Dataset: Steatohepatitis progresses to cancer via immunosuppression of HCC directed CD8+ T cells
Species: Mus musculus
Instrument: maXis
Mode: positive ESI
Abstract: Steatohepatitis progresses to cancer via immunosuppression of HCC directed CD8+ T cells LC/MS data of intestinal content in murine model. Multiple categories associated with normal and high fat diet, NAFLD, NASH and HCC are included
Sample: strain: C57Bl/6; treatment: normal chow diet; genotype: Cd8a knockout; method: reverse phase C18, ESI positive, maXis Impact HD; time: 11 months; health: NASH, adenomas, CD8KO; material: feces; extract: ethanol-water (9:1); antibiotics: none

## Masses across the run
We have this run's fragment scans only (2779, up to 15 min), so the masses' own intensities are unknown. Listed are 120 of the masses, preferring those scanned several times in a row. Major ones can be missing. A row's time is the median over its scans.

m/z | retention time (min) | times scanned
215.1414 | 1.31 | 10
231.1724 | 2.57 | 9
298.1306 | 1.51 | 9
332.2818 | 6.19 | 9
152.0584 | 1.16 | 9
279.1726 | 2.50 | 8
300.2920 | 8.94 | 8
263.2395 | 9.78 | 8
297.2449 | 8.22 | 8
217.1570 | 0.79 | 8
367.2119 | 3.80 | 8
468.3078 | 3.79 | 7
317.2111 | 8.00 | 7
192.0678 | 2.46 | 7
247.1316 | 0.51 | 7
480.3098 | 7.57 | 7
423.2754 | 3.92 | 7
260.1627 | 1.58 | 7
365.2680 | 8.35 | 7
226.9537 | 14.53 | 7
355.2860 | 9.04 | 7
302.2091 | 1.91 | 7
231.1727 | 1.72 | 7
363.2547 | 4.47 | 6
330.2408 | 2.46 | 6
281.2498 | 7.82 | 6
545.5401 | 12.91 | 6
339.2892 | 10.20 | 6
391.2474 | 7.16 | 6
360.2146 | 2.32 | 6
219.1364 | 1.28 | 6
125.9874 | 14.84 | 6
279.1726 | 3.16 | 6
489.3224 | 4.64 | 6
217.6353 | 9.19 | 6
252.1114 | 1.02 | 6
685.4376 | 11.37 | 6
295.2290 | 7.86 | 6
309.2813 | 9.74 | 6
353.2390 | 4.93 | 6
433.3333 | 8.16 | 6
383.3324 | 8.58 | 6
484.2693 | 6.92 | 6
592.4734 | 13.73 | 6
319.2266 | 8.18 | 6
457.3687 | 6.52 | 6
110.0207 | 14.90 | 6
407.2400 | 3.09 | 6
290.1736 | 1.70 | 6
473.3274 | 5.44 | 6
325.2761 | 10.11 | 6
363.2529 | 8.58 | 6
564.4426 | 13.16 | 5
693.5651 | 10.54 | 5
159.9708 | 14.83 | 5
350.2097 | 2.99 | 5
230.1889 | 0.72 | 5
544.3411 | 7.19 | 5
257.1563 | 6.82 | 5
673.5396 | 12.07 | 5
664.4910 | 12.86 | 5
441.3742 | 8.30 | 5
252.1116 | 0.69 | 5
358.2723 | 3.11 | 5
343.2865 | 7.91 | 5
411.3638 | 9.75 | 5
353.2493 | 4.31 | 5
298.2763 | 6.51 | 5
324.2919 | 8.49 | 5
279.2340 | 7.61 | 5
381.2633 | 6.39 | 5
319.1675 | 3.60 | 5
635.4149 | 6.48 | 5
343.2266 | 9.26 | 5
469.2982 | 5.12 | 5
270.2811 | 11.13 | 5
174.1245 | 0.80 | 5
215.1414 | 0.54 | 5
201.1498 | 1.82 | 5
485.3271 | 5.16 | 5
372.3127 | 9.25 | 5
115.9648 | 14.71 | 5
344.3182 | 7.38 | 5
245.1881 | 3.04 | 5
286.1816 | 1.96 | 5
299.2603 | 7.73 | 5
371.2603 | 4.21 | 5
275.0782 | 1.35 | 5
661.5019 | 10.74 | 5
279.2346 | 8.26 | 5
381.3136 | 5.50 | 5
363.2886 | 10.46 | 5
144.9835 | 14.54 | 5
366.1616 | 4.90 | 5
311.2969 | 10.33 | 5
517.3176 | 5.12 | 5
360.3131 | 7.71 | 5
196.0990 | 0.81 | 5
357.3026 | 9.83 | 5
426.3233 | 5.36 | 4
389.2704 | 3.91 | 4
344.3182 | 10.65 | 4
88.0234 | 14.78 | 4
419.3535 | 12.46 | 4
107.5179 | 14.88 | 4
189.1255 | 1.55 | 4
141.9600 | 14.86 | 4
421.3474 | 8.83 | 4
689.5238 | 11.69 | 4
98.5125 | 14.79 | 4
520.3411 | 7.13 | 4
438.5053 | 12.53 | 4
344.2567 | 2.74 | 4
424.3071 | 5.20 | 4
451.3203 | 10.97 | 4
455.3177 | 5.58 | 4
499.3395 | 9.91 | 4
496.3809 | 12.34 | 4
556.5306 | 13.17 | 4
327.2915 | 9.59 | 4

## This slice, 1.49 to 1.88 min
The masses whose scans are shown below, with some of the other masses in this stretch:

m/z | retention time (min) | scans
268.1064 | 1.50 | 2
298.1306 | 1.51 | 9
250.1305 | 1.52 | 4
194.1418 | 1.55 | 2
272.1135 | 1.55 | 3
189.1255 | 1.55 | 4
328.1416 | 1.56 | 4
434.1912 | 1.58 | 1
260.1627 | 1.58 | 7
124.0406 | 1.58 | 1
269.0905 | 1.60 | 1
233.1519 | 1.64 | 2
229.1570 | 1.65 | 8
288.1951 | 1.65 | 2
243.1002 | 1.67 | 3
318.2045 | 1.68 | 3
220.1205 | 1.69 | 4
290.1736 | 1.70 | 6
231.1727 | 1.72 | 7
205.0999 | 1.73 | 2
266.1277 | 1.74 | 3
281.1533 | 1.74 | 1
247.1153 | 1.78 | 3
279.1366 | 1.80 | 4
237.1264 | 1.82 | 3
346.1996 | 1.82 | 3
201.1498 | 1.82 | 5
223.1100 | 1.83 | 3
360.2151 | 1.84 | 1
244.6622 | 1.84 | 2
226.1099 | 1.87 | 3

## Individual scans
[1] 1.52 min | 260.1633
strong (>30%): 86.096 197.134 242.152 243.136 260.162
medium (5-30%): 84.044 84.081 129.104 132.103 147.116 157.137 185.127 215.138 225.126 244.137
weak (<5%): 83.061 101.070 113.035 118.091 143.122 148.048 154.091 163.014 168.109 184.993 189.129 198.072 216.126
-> Ion C11H22N3O4+, likely [M+H]+ of C11H21N3O4; structure open. Estimated probability 0.96. Class: Carboxylic acids and derivatives.
Peaks: m/z 83.061 C4H7N2+ | m/z 84.044 C4H6NO+ | m/z 84.081 C5H10N+ | m/z 86.096 C5H12N+ | m/z 101.070 C4H9N2O+ | m/z 113.035 C4H5N2O2+ | m/z 132.103 C6H14NO2+ | m/z 225.126 C11H17N2O3+ | m/z 242.152 C11H20N3O3+ | m/z 243.136 C11H19N2O4+ | m/z 260.162 precursor

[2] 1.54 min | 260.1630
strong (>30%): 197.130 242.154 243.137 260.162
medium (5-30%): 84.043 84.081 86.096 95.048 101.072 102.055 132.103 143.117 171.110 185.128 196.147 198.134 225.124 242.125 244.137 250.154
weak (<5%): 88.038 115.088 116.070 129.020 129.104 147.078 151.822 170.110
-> Ion C11H22N3O4+, likely [M+H]+ of C11H21N3O4; structure open. Estimated probability 0.91. Class: Carboxylic acids and derivatives.
Structure candidates for C11H21N3O4 [M+H]+, most likely first: Gln-Ile, CCC(C)C(NC(=O)C(N)CCC(N)=O)C(=O)O, p=10% | Gln-Leu, CC(C)CC(NC(=O)C(N)CCC(N)=O)C(=O)O, p=6% | none of these, p=84%
Peaks: m/z 84.081 C5H10N+ | m/z 86.096 C5H12N+ | m/z 101.072 C4H9N2O+ | m/z 102.055 C4H8NO2+ | m/z 115.088 C5H11N2O+ | m/z 116.070 C5H10NO2+ | m/z 129.020 C5H5O4+ | m/z 129.104 C6H13N2O+ | m/z 132.103 C6H14NO2+ | m/z 143.117 C7H15N2O+ | m/z 147.078 C5H11N2O3+ | m/z 197.130 C10H17N2O2+ | m/z 225.124 C11H17N2O3+ | m/z 243.137 C11H19N2O4+ | m/z 260.162 precursor

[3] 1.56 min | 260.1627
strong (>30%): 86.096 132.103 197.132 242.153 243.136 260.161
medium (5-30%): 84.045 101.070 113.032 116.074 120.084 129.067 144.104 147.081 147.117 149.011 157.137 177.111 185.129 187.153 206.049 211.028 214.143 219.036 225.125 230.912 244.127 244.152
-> Ion C11H22N3O4+, likely [M+H]+ of C11H21N3O4; structure open. Estimated probability 0.94. Class: Carboxylic acids and derivatives.
Peaks: m/z 84.045 C4H6NO+ | m/z 86.096 C5H12N+ | m/z 101.070 C4H9N2O+ | m/z 129.067 C5H9N2O2+ | m/z 132.103 C6H14NO2+ | m/z 144.104 C7H14NO2+ | m/z 147.081 C10H11O+ | m/z 185.129 C9H17N2O2+ | m/z 225.125 C11H17N2O3+ | m/z 242.153 C11H20N3O3+ | m/z 243.136 C11H19N2O4+ | m/z 260.161 precursor

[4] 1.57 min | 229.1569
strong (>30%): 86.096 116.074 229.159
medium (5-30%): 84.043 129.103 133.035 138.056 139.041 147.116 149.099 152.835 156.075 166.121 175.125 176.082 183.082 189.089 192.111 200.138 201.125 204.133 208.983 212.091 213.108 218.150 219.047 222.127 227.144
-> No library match. Formula: undetermined. Neutral losses: C2H4 to 201.125, 3 H2O to 175.125.

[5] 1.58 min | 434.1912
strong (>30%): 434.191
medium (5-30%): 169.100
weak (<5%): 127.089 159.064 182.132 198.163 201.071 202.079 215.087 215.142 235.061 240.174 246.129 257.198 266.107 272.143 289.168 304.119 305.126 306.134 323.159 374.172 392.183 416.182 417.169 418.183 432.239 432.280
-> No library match. Formula: undetermined. Neutral losses: H2O to 416.182, C2H2O to 392.183, C2H4O2 to 374.172.

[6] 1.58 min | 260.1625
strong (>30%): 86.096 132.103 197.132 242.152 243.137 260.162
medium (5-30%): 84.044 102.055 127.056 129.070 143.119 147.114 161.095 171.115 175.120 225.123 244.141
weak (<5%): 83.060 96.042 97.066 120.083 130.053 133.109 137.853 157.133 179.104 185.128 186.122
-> Ion C11H22N3O4+, likely [M+H]+ of C11H21N3O4; structure open. Estimated probability 0.95. Class: Carboxylic acids and derivatives.
Peaks: m/z 83.060 C4H7N2+ | m/z 84.044 C4H6NO+ | m/z 86.096 C5H12N+ | m/z 102.055 C4H8NO2+ | m/z 120.083 C8H10N+ | m/z 127.056 C10H7+ | m/z 129.070 C10H9+ | m/z 132.103 C6H14NO2+ | m/z 143.119 C7H15N2O+ | m/z 147.114 C6H15N2O2+ | m/z 171.115 C8H15N2O2+ | m/z 185.128 C9H17N2O2+ | m/z 225.123 C11H17N2O3+ | m/z 242.152 C11H20N3O3+ | m/z 243.137 C11H19N2O4+ | m/z 260.162 precursor

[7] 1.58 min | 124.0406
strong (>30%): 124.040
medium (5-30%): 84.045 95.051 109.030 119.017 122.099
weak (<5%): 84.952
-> Ion formula probably C6H6NO2+. A better scan would help confirm this.

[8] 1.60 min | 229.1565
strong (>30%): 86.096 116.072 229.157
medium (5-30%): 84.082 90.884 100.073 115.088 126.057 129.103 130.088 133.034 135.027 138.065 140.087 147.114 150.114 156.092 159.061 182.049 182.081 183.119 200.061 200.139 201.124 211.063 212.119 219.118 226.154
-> Ion formula probably C11H21N2O3+. Estimated probability 0.61. Class: Carboxylic acids and derivatives.
Peaks: m/z 84.082 C5H10N+ | m/z 86.096 C5H12N+ | m/z 115.088 C5H11N2O+ | m/z 116.072 C5H10NO2+ | m/z 129.103 C6H13N2O+ | m/z 147.114 C6H15N2O2+ | m/z 150.114 C6H16NO3+ | m/z 201.124 C9H17N2O3+ | m/z 229.157 precursor

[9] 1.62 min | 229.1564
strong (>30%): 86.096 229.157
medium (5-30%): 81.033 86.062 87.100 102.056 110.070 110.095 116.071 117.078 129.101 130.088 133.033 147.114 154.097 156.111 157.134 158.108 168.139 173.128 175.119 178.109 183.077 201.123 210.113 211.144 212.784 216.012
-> Ion C11H21N2O3+, likely [M+H]+ of C11H20N2O3; structure open.

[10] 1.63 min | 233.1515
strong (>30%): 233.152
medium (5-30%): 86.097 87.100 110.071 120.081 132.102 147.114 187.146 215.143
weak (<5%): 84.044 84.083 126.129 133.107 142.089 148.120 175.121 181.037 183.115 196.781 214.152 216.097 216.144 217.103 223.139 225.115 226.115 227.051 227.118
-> Ion C10H21N2O4+, likely [M+H]+ of C10H20N2O4; structure open. Estimated probability 0.82. Class: Carboxylic acids and derivatives.
Peaks: m/z 84.044 C4H6NO+ | m/z 86.097 C5H12N+ | m/z 120.081 C8H10N+ | m/z 126.129 C8H16N+ | m/z 132.102 C6H14NO2+ | m/z 147.114 C6H15N2O2+ | m/z 187.146 C9H19N2O2+ | m/z 233.152 precursor

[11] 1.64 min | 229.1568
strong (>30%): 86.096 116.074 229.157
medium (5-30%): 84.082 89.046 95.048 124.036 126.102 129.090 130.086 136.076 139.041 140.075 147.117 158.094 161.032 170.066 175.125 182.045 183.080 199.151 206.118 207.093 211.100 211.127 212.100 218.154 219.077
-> Ion formula probably C11H21N2O3+. Estimated probability 0.55. Class: Carboxylic acids and derivatives.
Peaks: m/z 84.082 C5H10N+ | m/z 86.096 C5H12N+ | m/z 130.086 C6H12NO2+ | m/z 136.076 C8H10NO+ | m/z 175.125 C11H15N2+ | m/z 229.157 precursor

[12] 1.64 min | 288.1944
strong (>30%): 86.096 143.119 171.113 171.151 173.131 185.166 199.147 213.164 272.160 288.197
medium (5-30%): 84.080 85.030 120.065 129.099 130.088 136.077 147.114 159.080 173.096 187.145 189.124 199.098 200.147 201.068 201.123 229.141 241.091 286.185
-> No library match. Formula: undetermined. Neutral losses: C2H5NO2 to 213.164. Small ions: 171.151 C9H19N2O+, 86.096 C5H12N+, 85.030 C4H5O2+. Possible markers: 86.096 (leucine or isoleucine immonium).

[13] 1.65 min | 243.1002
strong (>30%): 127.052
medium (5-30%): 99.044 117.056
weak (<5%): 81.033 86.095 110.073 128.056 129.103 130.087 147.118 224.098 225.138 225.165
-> Likely Thymidine, Cc1cn(C2CC(O)C(CO)O2)c(=O)[nH]c1=O (C10H14N2O5, [M+H]+). Estimated probability 0.82. Class: Pyrimidine nucleosides.
Structure candidates for C10H14N2O5 [M+H]+, most likely first: Thymidine, Cc1cn(C2CC(O)C(CO)O2)c(=O)[nH]c1=O, p=82% | CC=C1C(=O)NC(=O)N1C1CC(O)C(CO)O1, p=4% | none of these, p=14%
Peaks: m/z 81.033 C5H5O+ | m/z 99.044 C5H7O2+ | m/z 117.056 C5H9O3+ | m/z 127.052 C5H7N2O2+

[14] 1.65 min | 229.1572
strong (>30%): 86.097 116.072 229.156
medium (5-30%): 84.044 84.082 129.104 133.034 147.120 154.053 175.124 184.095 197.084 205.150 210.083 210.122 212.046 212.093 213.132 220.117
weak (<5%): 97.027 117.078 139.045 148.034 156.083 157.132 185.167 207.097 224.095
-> Ion C11H21N2O3+, likely [M+H]+ of C11H20N2O3; structure open. Estimated probability 0.81. Class: Carboxylic acids and derivatives.
Peaks: m/z 84.044 C4H6NO+ | m/z 84.082 C5H10N+ | m/z 86.097 C5H12N+ | m/z 116.072 C5H10NO2+ | m/z 129.104 C6H13N2O+ | m/z 175.124 C11H15N2+ | m/z 185.167 C10H21N2O+ | m/z 229.156 precursor

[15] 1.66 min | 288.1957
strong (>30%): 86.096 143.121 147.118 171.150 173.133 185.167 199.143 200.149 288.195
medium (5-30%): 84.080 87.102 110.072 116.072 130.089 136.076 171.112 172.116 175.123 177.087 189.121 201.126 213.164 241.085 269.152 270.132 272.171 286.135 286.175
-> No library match. Formula: undetermined. Neutral losses: C2H5NO2 to 213.164. Small ions: 147.118 C11H15+, 116.072 C5H10NO2+, 86.096 C5H12N+, 84.080 C5H10N+. Possible markers: 86.096 (leucine or isoleucine immonium), 84.080 (lysine or pipecolate immonium).

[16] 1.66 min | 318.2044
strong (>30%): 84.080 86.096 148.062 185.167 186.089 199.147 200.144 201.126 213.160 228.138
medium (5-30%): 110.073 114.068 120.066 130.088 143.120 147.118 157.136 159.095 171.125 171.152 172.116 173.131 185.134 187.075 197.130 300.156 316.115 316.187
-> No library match. Formula: undetermined. Small ions: 147.118 C11H15+, 143.120 C7H15N2O+, 130.088 C6H12NO2+, 120.066 C4H10NO3+, 86.096 C5H12N+. Possible markers: 86.096 (leucine or isoleucine immonium).

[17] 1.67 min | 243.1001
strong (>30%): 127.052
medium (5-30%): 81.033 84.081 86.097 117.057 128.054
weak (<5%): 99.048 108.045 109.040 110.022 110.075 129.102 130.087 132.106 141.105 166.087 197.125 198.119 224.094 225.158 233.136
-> Likely Thymidine, Cc1cn(C2CC(O)C(CO)O2)c(=O)[nH]c1=O (C10H14N2O5, [M+H]+). Estimated probability 0.71. Class: Pyrimidine nucleosides.
Structure candidates for C10H14N2O5 [M+H]+, most likely first: Thymidine, Cc1cn(C2CC(O)C(CO)O2)c(=O)[nH]c1=O, p=71% | none of these, p=29%
Peaks: m/z 81.033 C5H5O+ | m/z 84.081 C5H10N+ | m/z 86.097 C5H12N+ | m/z 127.052 C5H7N2O2+

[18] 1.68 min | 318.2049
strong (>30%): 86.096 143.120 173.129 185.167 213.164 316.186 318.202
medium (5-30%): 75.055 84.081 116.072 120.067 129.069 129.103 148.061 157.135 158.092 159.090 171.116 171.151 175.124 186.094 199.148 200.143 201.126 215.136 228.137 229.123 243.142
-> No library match. Formula: undetermined. Small ions: 143.120 C7H15N2O+, 120.067 C4H10NO3+, 116.072 C5H10NO2+, 86.096 C5H12N+, 84.081 C5H10N+, 75.055 C2H7N2O+. Possible markers: 86.096 (leucine or isoleucine immonium), 84.081 (lysine or pipecolate immonium).

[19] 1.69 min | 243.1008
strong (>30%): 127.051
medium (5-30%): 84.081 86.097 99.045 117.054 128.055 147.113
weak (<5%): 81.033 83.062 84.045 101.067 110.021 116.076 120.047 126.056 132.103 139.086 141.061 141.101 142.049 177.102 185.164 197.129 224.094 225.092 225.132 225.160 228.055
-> Likely Thymidine, Cc1cn(C2CC(O)C(CO)O2)c(=O)[nH]c1=O (C10H14N2O5, [M+H]+). Estimated probability 0.70. Class: Pyrimidine nucleosides.
Structure candidates for C10H14N2O5 [M+H]+, most likely first: Thymidine, Cc1cn(C2CC(O)C(CO)O2)c(=O)[nH]c1=O, p=70% | none of these, p=30%
Peaks: m/z 84.045 C4H6NO+ | m/z 84.081 C5H10N+ | m/z 86.097 C5H12N+ | m/z 99.045 C5H7O2+ | m/z 117.054 C5H9O3+ | m/z 127.051 C5H7N2O2+

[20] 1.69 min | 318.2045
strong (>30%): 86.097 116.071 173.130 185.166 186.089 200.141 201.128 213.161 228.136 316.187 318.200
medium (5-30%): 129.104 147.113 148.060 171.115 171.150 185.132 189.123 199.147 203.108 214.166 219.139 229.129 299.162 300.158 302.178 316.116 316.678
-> Ion formula probably C14H28N3O5+. This ion alone may not settle the call. Estimated probability 0.51.
Peaks: m/z 86.097 C5H12N+ | m/z 116.071 C5H10NO2+ | m/z 147.113 C6H15N2O2+ | m/z 148.060 C5H10NO4+ | m/z 171.115 C8H15N2O2+ | m/z 171.150 C9H19N2O+ | m/z 173.130 C8H17N2O2+ | m/z 185.166 C10H21N2O+ | m/z 186.089 C7H12N3O3+ | m/z 189.123 C8H17N2O3+ | m/z 199.147 C10H19N2O2+ | m/z 200.141 C9H18N3O2+ | m/z 203.108 C13H15O2+ | m/z 213.161 C11H21N2O2+ | m/z 228.136 C10H18N3O3+

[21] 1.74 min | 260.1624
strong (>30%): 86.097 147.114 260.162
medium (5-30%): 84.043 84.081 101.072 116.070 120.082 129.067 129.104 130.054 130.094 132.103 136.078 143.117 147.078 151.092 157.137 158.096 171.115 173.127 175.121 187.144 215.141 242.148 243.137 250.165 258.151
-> Ion C11H22N3O4+, likely [M+H]+ of C11H21N3O4; structure open. Estimated probability 0.83. Class: Carboxylic acids and derivatives.
Peaks: m/z 84.081 C5H10N+ | m/z 86.097 C5H12N+ | m/z 101.072 C4H9N2O+ | m/z 120.082 C8H10N+ | m/z 129.067 C5H9N2O2+ | m/z 129.104 C6H13N2O+ | m/z 132.103 C6H14NO2+ | m/z 147.078 C5H11N2O3+ | m/z 147.114 C6H15N2O2+ | m/z 171.115 C8H15N2O2+ | m/z 187.144 C9H19N2O2+ | m/z 215.141 C10H19N2O3+ | m/z 243.137 C11H19N2O4+ | m/z 260.162 precursor

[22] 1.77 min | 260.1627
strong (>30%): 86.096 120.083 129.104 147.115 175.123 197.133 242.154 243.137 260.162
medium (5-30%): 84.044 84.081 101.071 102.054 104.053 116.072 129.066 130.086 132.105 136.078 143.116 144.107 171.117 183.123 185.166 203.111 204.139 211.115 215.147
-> Composition C11H22N3O4+; not identified further. A better scan would help confirm this.

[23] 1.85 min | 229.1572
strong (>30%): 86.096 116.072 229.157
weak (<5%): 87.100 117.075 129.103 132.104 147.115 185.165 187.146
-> [M+H]+ of C11H20N2O3; a weak lead is H-Ile-Pro-OH, CCC(C)C(N)C(=O)N1CCCC1C(=O)O or something close to it. Estimated probability 0.51. Class: Carboxylic acids and derivatives.
Structure candidates for C11H20N2O3 [M+H]+, most likely first: H-Ile-Pro-OH, CCC(C)C(N)C(=O)N1CCCC1C(=O)O, p=18% | Leucylproline, CC(C)CC(N)C(=O)N1CCCC1C(=O)O, p=14% | none of these, p=68%
Peaks: m/z 86.096 C5H12N+ | m/z 116.072 C5H10NO2+ | m/z 185.165 C10H21N2O+ | m/z 229.157 precursor

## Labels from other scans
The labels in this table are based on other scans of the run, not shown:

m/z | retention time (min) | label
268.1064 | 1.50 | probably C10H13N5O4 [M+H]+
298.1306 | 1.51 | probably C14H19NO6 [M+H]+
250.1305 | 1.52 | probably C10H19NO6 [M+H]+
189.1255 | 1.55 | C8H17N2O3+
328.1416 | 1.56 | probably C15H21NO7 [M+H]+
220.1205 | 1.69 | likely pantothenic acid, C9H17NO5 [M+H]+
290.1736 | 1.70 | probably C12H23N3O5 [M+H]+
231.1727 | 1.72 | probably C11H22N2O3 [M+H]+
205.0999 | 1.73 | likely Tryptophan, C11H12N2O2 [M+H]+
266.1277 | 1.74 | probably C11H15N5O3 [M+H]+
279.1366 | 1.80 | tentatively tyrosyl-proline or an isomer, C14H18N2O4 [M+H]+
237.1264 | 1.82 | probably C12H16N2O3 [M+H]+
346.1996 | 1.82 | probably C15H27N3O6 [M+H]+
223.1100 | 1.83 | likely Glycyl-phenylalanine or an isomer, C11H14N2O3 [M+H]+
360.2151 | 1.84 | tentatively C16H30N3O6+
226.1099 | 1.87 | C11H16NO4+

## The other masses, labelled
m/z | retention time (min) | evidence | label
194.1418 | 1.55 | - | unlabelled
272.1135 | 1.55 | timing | probably [M+Na]+ of the molecule that gives 250.1305 (C10H19NO6)
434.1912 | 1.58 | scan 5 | unlabelled
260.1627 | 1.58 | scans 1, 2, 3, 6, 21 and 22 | probably C11H21N3O4 [M+H]+
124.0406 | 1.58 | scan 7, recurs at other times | tentatively C6H6NO2+ (perhaps background, or a peak's tail)
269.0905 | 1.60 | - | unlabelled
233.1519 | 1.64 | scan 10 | probably C10H20N2O4 [M+H]+
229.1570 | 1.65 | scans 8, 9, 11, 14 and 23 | tentatively H-Ile-Pro-OH or an isomer, C11H20N2O3 [M+H]+
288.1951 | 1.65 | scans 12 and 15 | unlabelled
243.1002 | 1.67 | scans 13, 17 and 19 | likely Thymidine, C10H14N2O5 [M+H]+
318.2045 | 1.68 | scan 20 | tentatively C14H28N3O5+
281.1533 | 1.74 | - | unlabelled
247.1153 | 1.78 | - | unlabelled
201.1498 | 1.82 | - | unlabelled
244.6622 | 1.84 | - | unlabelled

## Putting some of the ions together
- At 1.52 min, 2 masses probably come from one molecule, C10H19NO6: 250.1305 [M+H]+ and 272.1135 [M+Na]+.